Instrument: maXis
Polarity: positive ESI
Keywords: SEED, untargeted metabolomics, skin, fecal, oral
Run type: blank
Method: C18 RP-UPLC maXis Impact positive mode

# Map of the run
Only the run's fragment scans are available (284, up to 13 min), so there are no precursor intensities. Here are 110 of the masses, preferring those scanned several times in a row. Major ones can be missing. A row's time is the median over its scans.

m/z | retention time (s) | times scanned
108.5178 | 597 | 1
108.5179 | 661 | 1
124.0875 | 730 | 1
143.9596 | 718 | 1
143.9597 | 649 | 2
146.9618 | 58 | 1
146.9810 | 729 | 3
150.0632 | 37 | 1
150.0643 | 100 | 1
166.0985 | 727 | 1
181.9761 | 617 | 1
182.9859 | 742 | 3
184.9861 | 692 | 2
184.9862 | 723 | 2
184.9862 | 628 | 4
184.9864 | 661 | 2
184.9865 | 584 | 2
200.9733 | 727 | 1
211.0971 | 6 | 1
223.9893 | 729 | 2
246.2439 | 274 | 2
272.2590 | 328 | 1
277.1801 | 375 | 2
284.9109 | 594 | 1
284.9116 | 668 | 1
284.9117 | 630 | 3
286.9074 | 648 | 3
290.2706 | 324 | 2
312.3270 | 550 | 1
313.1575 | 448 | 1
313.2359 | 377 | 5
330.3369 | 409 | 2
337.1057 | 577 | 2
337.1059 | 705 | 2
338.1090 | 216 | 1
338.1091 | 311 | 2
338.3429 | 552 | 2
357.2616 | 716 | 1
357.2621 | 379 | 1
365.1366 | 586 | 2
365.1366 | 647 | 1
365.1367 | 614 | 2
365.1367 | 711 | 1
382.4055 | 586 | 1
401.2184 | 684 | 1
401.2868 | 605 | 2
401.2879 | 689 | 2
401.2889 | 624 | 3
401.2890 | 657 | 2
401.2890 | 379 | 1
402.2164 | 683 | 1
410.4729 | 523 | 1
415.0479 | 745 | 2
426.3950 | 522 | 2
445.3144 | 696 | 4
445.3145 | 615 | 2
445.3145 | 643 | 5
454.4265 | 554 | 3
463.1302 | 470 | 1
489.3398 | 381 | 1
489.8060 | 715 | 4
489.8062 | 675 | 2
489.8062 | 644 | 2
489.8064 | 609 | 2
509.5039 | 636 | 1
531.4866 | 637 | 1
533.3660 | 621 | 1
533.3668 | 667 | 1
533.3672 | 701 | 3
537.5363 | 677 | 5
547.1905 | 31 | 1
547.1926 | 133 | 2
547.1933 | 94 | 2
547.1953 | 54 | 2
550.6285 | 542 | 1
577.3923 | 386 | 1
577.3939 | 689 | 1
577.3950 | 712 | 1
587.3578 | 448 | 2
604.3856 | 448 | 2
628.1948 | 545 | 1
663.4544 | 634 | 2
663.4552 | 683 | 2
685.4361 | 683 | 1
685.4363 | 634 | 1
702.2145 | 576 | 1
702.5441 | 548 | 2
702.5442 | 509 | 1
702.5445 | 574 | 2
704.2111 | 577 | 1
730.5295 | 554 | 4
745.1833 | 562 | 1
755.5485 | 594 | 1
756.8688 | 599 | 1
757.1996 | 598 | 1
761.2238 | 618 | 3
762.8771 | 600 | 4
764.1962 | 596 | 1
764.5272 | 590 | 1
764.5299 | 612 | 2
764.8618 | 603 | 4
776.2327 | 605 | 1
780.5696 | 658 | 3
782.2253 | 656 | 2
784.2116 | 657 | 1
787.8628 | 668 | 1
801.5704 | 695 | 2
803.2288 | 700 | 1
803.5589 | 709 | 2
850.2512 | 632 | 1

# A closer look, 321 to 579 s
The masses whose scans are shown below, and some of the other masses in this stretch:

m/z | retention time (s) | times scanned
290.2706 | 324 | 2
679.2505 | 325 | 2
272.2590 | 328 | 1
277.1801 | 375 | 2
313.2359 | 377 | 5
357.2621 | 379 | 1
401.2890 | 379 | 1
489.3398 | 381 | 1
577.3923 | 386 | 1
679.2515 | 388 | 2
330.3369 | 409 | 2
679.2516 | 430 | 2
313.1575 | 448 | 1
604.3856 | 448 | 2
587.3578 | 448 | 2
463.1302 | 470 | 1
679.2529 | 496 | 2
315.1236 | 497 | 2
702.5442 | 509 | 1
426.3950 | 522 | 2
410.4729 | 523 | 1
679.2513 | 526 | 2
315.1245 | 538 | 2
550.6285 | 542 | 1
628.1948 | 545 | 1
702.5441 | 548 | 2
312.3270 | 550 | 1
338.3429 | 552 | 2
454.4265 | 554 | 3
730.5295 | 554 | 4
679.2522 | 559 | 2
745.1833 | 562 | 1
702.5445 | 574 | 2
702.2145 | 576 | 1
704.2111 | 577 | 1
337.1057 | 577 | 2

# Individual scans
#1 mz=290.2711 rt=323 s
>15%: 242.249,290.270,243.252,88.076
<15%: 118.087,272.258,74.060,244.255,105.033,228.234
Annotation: Ion formula probably C16H36NO3+. Estimated probability 0.50.
Chance of each structure for C16H36NO3 [M]+: dodecyl-hydroxy-bis(2-hydroxyethyl)azanium, CCCCCCCCCCCC[N+](O)(CCO)CCO, p=0.43; something else, p=0.57
Annotated peaks: 88.076: C4H10NO+; 118.087: C5H12NO2+ (loss of C11H24O); 242.249: C15H32NO+ (loss of CH4O2); 272.258: C16H34NO2+ (loss of H2O); 290.270: precursor

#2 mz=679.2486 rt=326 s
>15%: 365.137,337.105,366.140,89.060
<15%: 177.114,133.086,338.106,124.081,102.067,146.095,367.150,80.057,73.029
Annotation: By mass alone: 89.060 C4H9O2+. Often a marker: 89.060 (polyethylene glycol unit); isomers are possible. Formula candidates: C29H43O18+, score 0.18. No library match.

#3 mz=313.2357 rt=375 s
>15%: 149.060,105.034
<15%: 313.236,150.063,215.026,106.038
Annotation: Ion formula probably C18H33O4+. This spectrum alone may not be enough to confirm it. Estimated probability 0.52.
Annotated peaks: 105.034: C7H5O+; 149.060: C9H9O2+; 313.236: precursor

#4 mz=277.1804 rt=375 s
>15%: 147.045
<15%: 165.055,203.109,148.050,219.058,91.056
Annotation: C17H25O3+; most likely C17H24O3 as [M+H]+. No structure assigned. Estimated probability 0.93. Class: Cinnamic acids and derivatives. A better scan would help confirm this.
Chance of each structure for C17H24O3 [M+H]+: 3,5-Di-tert-butyl-4-hydroxycinnamic acid, (E)-, CC(C)(C)c1cc(C=CC(=O)O)cc(C(C)(C)C)c1O, p=0.43; butyl 3-(4-butoxyphenyl)prop-2-enoate, CCCCOC(=O)C=Cc1ccc(OCCCC)cc1, p=0.05; something else, p=0.52
Annotated peaks: 147.045: C9H7O2+ (loss of C8H18O); 165.055: C9H9O3+ (loss of C8H16); 203.109: C13H15O2+ (loss of C4H10O)

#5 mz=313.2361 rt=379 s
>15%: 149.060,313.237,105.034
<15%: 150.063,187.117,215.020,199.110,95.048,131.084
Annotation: Formula candidates: C18H33O4+, score 0.30. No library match.

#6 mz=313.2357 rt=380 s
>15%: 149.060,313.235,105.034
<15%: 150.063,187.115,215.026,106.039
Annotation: Ion formula probably C18H33O4+. This spectrum alone may not be enough to confirm it. Estimated probability 0.52.
Annotated peaks: 105.034: C7H5O+; 149.060: C9H9O2+; 313.235: precursor

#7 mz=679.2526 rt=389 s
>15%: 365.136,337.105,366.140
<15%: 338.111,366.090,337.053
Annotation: Ion formula probably C38H40NaO10+. Another ion of the same compound would help confirm this. Estimated probability 0.72.

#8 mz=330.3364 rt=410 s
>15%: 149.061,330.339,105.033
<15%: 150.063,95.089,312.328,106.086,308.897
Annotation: C20H44NO2+; most likely C20H40O2 as [M+NH4]+. No structure assigned.

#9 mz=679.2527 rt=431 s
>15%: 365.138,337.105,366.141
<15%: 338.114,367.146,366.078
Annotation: Formula candidates: C40H39O10+, score 0.14. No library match.

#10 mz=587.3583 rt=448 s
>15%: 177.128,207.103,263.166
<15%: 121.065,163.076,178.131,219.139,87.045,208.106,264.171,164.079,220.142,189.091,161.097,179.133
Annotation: Level 2: C34H50O8 | [M+H]+ | Cc1cc(CCC(=O)OCCOCCOCCOC(=O)CCc2cc(C)c(O)c(C(C)(C)C)c2)cc(C(C)(C)C)c1O Regioisomers cannot be ruled out by MS2.
Annotated peaks: 87.045: C4H7O2+; 121.065: C8H9O+; 163.076: C10H11O2+; 177.128: C12H17O+; 207.103: C12H15O3+; 219.139: C14H19O2+; 263.166: C16H23O3+

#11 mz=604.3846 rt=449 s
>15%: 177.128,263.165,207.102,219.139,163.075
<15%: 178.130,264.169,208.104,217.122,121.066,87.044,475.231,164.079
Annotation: Elutes with scan 10, and the two masses fit one molecule, C34H50O8, as [M+H]+ there and [M+NH4]+ here. Likely Cc1cc(CCC(=O)OCCOCCOCCOC(=O)CCc2cc(C)c(O)c(C(C)(C)C)c2)cc(C(C)(C)C)c1O (C34H50O8, [M+NH4]+). Estimated probability 0.85. Class: Benzene and substituted derivatives.
Chance of each structure for C34H50O8 [M+NH4]+: Cc1cc(CCC(=O)OCCOCCOCCOC(=O)CCc2cc(C)c(O)c(C(C)(C)C)c2)cc(C(C)(C)C)c1O, p=0.85; something else, p=0.15
Annotated peaks: 87.044: C4H7O2+; 121.066: C8H9O+; 163.075: C10H11O2+; 177.128: C12H17O+; 207.102: C12H15O3+; 217.122: C14H17O2+; 219.139: C14H19O2+; 263.165: C16H23O3+

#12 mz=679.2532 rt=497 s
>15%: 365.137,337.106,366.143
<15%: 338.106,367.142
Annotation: Formula candidates: C40H39O10+, score 0.14. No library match.

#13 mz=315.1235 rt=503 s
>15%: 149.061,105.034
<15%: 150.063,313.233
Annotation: Likely Diethylene glycol dibenzoate, O=C(OCCOCCOC(=O)c1ccccc1)c1ccccc1 or a close isomer (C18H18O5, [M+H]+). Estimated probability 0.89.
Chance of each structure for C18H18O5 [M+H]+: Diethylene glycol dibenzoate, O=C(OCCOCCOC(=O)c1ccccc1)c1ccccc1, p=0.42; something else, p=0.58
Annotated peaks: 105.034: C7H5O+; 149.061: C9H9O2+ (loss of C9H10O3)

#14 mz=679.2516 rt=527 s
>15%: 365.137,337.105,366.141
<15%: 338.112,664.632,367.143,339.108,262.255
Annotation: Formula candidates: C40H39O10+, score 0.14. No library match.

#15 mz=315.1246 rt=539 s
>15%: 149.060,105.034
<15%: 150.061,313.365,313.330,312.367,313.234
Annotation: Likely Diethylene glycol dibenzoate, O=C(OCCOCCOC(=O)c1ccccc1)c1ccccc1 or a close isomer (C18H18O5, [M+H]+). Estimated probability 0.88.
Chance of each structure for C18H18O5 [M+H]+: Diethylene glycol dibenzoate, O=C(OCCOCCOC(=O)c1ccccc1)c1ccccc1, p=0.44; something else, p=0.56
Annotated peaks: 105.034: C7H5O+; 149.060: C9H9O2+ (loss of C9H10O3)

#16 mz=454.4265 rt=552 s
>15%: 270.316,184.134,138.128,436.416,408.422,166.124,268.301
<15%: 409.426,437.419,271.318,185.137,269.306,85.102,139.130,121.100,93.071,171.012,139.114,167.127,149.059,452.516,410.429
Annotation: Tentatively 10-(octadecylamino)-10-oxodecanoic acid, CCCCCCCCCCCCCCCCCCNC(=O)CCCCCCCCC(=O)O or a related isomer (C28H55NO3, [M+H]+). Estimated probability 0.68. Class: Fatty Acyls.
Annotated peaks: 85.102: C6H13+; 93.071: C7H9+; 121.100: C9H13+; 138.128: C9H16N+; 166.124: C10H16NO+; 184.134: C10H18NO2+; 268.301: C18H38N+ (loss of C10H18O3); 270.316: C18H40N+ (loss of C10H16O3); 408.422: C27H54NO+ (loss of CH2O2); 436.416: C28H54NO2+ (loss of H2O)

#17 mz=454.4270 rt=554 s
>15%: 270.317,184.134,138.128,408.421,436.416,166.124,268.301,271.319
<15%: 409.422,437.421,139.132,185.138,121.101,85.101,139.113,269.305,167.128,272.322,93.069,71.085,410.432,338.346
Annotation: Tentatively 10-(octadecylamino)-10-oxodecanoic acid, CCCCCCCCCCCCCCCCCCNC(=O)CCCCCCCCC(=O)O or a related isomer (C28H55NO3, [M+H]+). Estimated probability 0.69. Class: Fatty Acyls.
Annotated peaks: 85.101: C6H13+; 121.101: C9H13+; 138.128: C9H16N+; 139.113: C9H15O+; 166.124: C10H16NO+; 184.134: C10H18NO2+; 268.301: C18H38N+ (loss of C10H18O3); 270.317: C18H40N+ (loss of C10H16O3); 408.421: C27H54NO+ (loss of CH2O2); 436.416: C28H54NO2+ (loss of H2O)

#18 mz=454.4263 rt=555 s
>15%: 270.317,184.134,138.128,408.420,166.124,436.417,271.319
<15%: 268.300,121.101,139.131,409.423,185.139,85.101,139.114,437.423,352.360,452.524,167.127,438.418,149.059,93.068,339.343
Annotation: Tentatively 10-(octadecylamino)-10-oxodecanoic acid, CCCCCCCCCCCCCCCCCCNC(=O)CCCCCCCCC(=O)O or a related isomer (C28H55NO3, [M+H]+). Estimated probability 0.63. Class: Fatty Acyls. A better scan would help confirm this.
Annotated peaks: 85.101: C6H13+; 121.101: C9H13+; 138.128: C9H16N+; 139.114: C9H15O+; 166.124: C10H16NO+; 184.134: C10H18NO2+; 268.300: C18H38N+ (loss of C10H18O3); 270.317: C18H40N+ (loss of C10H16O3); 408.420: C27H54NO+ (loss of CH2O2); 436.417: C28H54NO2+ (loss of H2O)

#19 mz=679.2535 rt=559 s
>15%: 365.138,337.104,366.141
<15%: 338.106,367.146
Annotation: Formula candidates: C40H39O10+, score 0.14. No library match.

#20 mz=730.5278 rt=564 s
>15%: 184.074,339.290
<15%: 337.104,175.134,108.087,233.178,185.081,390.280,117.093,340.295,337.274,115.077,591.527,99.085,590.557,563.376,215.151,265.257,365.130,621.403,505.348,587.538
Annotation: Formula candidates: C43H72NO8+, score 0.24. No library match.

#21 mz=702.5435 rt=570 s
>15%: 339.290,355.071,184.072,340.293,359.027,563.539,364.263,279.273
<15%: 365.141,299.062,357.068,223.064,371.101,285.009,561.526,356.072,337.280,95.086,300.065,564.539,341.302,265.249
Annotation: Ion formula C39H77NO7P+; adduct and structure open.

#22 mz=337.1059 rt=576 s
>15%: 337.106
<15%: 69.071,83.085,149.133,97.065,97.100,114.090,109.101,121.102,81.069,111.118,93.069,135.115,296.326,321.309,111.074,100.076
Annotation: Ion formula probably C18H18NaO5+. A better scan would help confirm this. Estimated probability 0.69.
Annotated peaks: 69.071: C5H9+; 83.085: C6H11+; 97.065: C6H9O+; 97.100: C7H13+; 121.102: C9H13+; 337.106: precursor

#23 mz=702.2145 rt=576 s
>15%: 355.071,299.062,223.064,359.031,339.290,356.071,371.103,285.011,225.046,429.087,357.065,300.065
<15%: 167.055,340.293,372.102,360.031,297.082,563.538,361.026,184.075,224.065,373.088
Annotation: Likely siloxane background ion. Estimated probability 0.95.

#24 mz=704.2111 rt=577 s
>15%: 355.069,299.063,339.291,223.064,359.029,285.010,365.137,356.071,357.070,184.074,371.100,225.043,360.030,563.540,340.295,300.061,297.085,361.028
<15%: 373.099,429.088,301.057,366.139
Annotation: Likely siloxane background ion. Estimated probability 0.95.

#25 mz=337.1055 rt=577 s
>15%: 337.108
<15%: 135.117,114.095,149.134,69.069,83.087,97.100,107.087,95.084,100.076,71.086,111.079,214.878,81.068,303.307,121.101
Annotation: Ion formula probably C18H18NaO5+. Estimated probability 0.65.
Annotated peaks: 69.069: C5H9+; 71.086: C5H11+; 83.087: C6H11+; 97.100: C7H13+; 107.087: C8H11+; 121.101: C9H13+; 135.117: C10H15+; 337.108: precursor

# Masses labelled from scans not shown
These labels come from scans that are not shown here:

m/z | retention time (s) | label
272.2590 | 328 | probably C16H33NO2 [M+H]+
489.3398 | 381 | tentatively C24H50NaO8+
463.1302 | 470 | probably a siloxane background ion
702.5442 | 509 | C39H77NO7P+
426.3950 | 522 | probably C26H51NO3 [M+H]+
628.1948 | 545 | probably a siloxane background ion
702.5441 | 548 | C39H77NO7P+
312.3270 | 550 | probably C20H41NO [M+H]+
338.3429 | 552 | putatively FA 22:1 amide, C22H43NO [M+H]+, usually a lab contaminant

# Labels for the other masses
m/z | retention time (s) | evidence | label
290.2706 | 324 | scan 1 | tentatively C16H36NO3+
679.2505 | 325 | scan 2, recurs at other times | unknown (perhaps background, or a peak's tail)
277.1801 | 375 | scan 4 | probably C17H24O3 [M+H]+
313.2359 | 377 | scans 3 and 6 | tentatively C18H33O4+
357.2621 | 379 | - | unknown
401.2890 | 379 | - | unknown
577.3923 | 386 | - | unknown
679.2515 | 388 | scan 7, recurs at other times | tentatively C38H40NaO10+ (perhaps background, or a peak's tail)
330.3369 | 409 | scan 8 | probably C20H40O2 [M+NH4]+
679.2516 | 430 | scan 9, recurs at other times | unknown (perhaps background, or a peak's tail)
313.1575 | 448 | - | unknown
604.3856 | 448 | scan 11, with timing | probably [M+NH4]+ of the molecule that gives 587.3578 (C34H50O8), usually a lab contaminant
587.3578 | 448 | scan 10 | putatively Cc1cc(CCC(=O)OCCOCCOCCOC(=O)CCc2cc(C)c(O)c(C(C)(C)C)c2)cc(C(C)(C)C)c1O, C34H50O8 [M+H]+, usually a lab contaminant
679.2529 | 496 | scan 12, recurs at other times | unknown (perhaps background, or a peak's tail)
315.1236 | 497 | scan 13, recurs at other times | likely Diethylene glycol dibenzoate or an isomer, C18H18O5 [M+H]+, usually a lab contaminant (perhaps background, or a peak's tail)
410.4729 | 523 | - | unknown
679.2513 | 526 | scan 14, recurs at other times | unknown (perhaps background, or a peak's tail)
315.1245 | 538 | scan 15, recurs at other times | likely Diethylene glycol dibenzoate or an isomer, C18H18O5 [M+H]+, usually a lab contaminant (perhaps background, or a peak's tail)
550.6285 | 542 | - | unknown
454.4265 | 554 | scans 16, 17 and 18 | tentatively 10-(octadecylamino)-10-oxodecanoic acid or an isomer, C28H55NO3 [M+H]+, usually a lab contaminant
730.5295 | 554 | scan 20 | unknown
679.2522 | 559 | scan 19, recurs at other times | unknown (perhaps background, or a peak's tail)
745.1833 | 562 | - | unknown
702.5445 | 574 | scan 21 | probably C39H77NO7P+
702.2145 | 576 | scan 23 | probably a siloxane background ion
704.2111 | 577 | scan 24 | probably a siloxane background ion
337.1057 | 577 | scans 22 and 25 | tentatively C18H18NaO5+

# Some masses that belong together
- At 448 s, 2 masses probably come from one molecule, putatively Cc1cc(CCC(=O)OCCOCCOCCOC(=O)CCc2cc(C)c(O)c(C(C)(C)C)c2)cc(C(C)(C)C)c1O (C34H50O8), usually a lab contaminant: 587.3578 [M+H]+ and 604.3856 [M+NH4]+.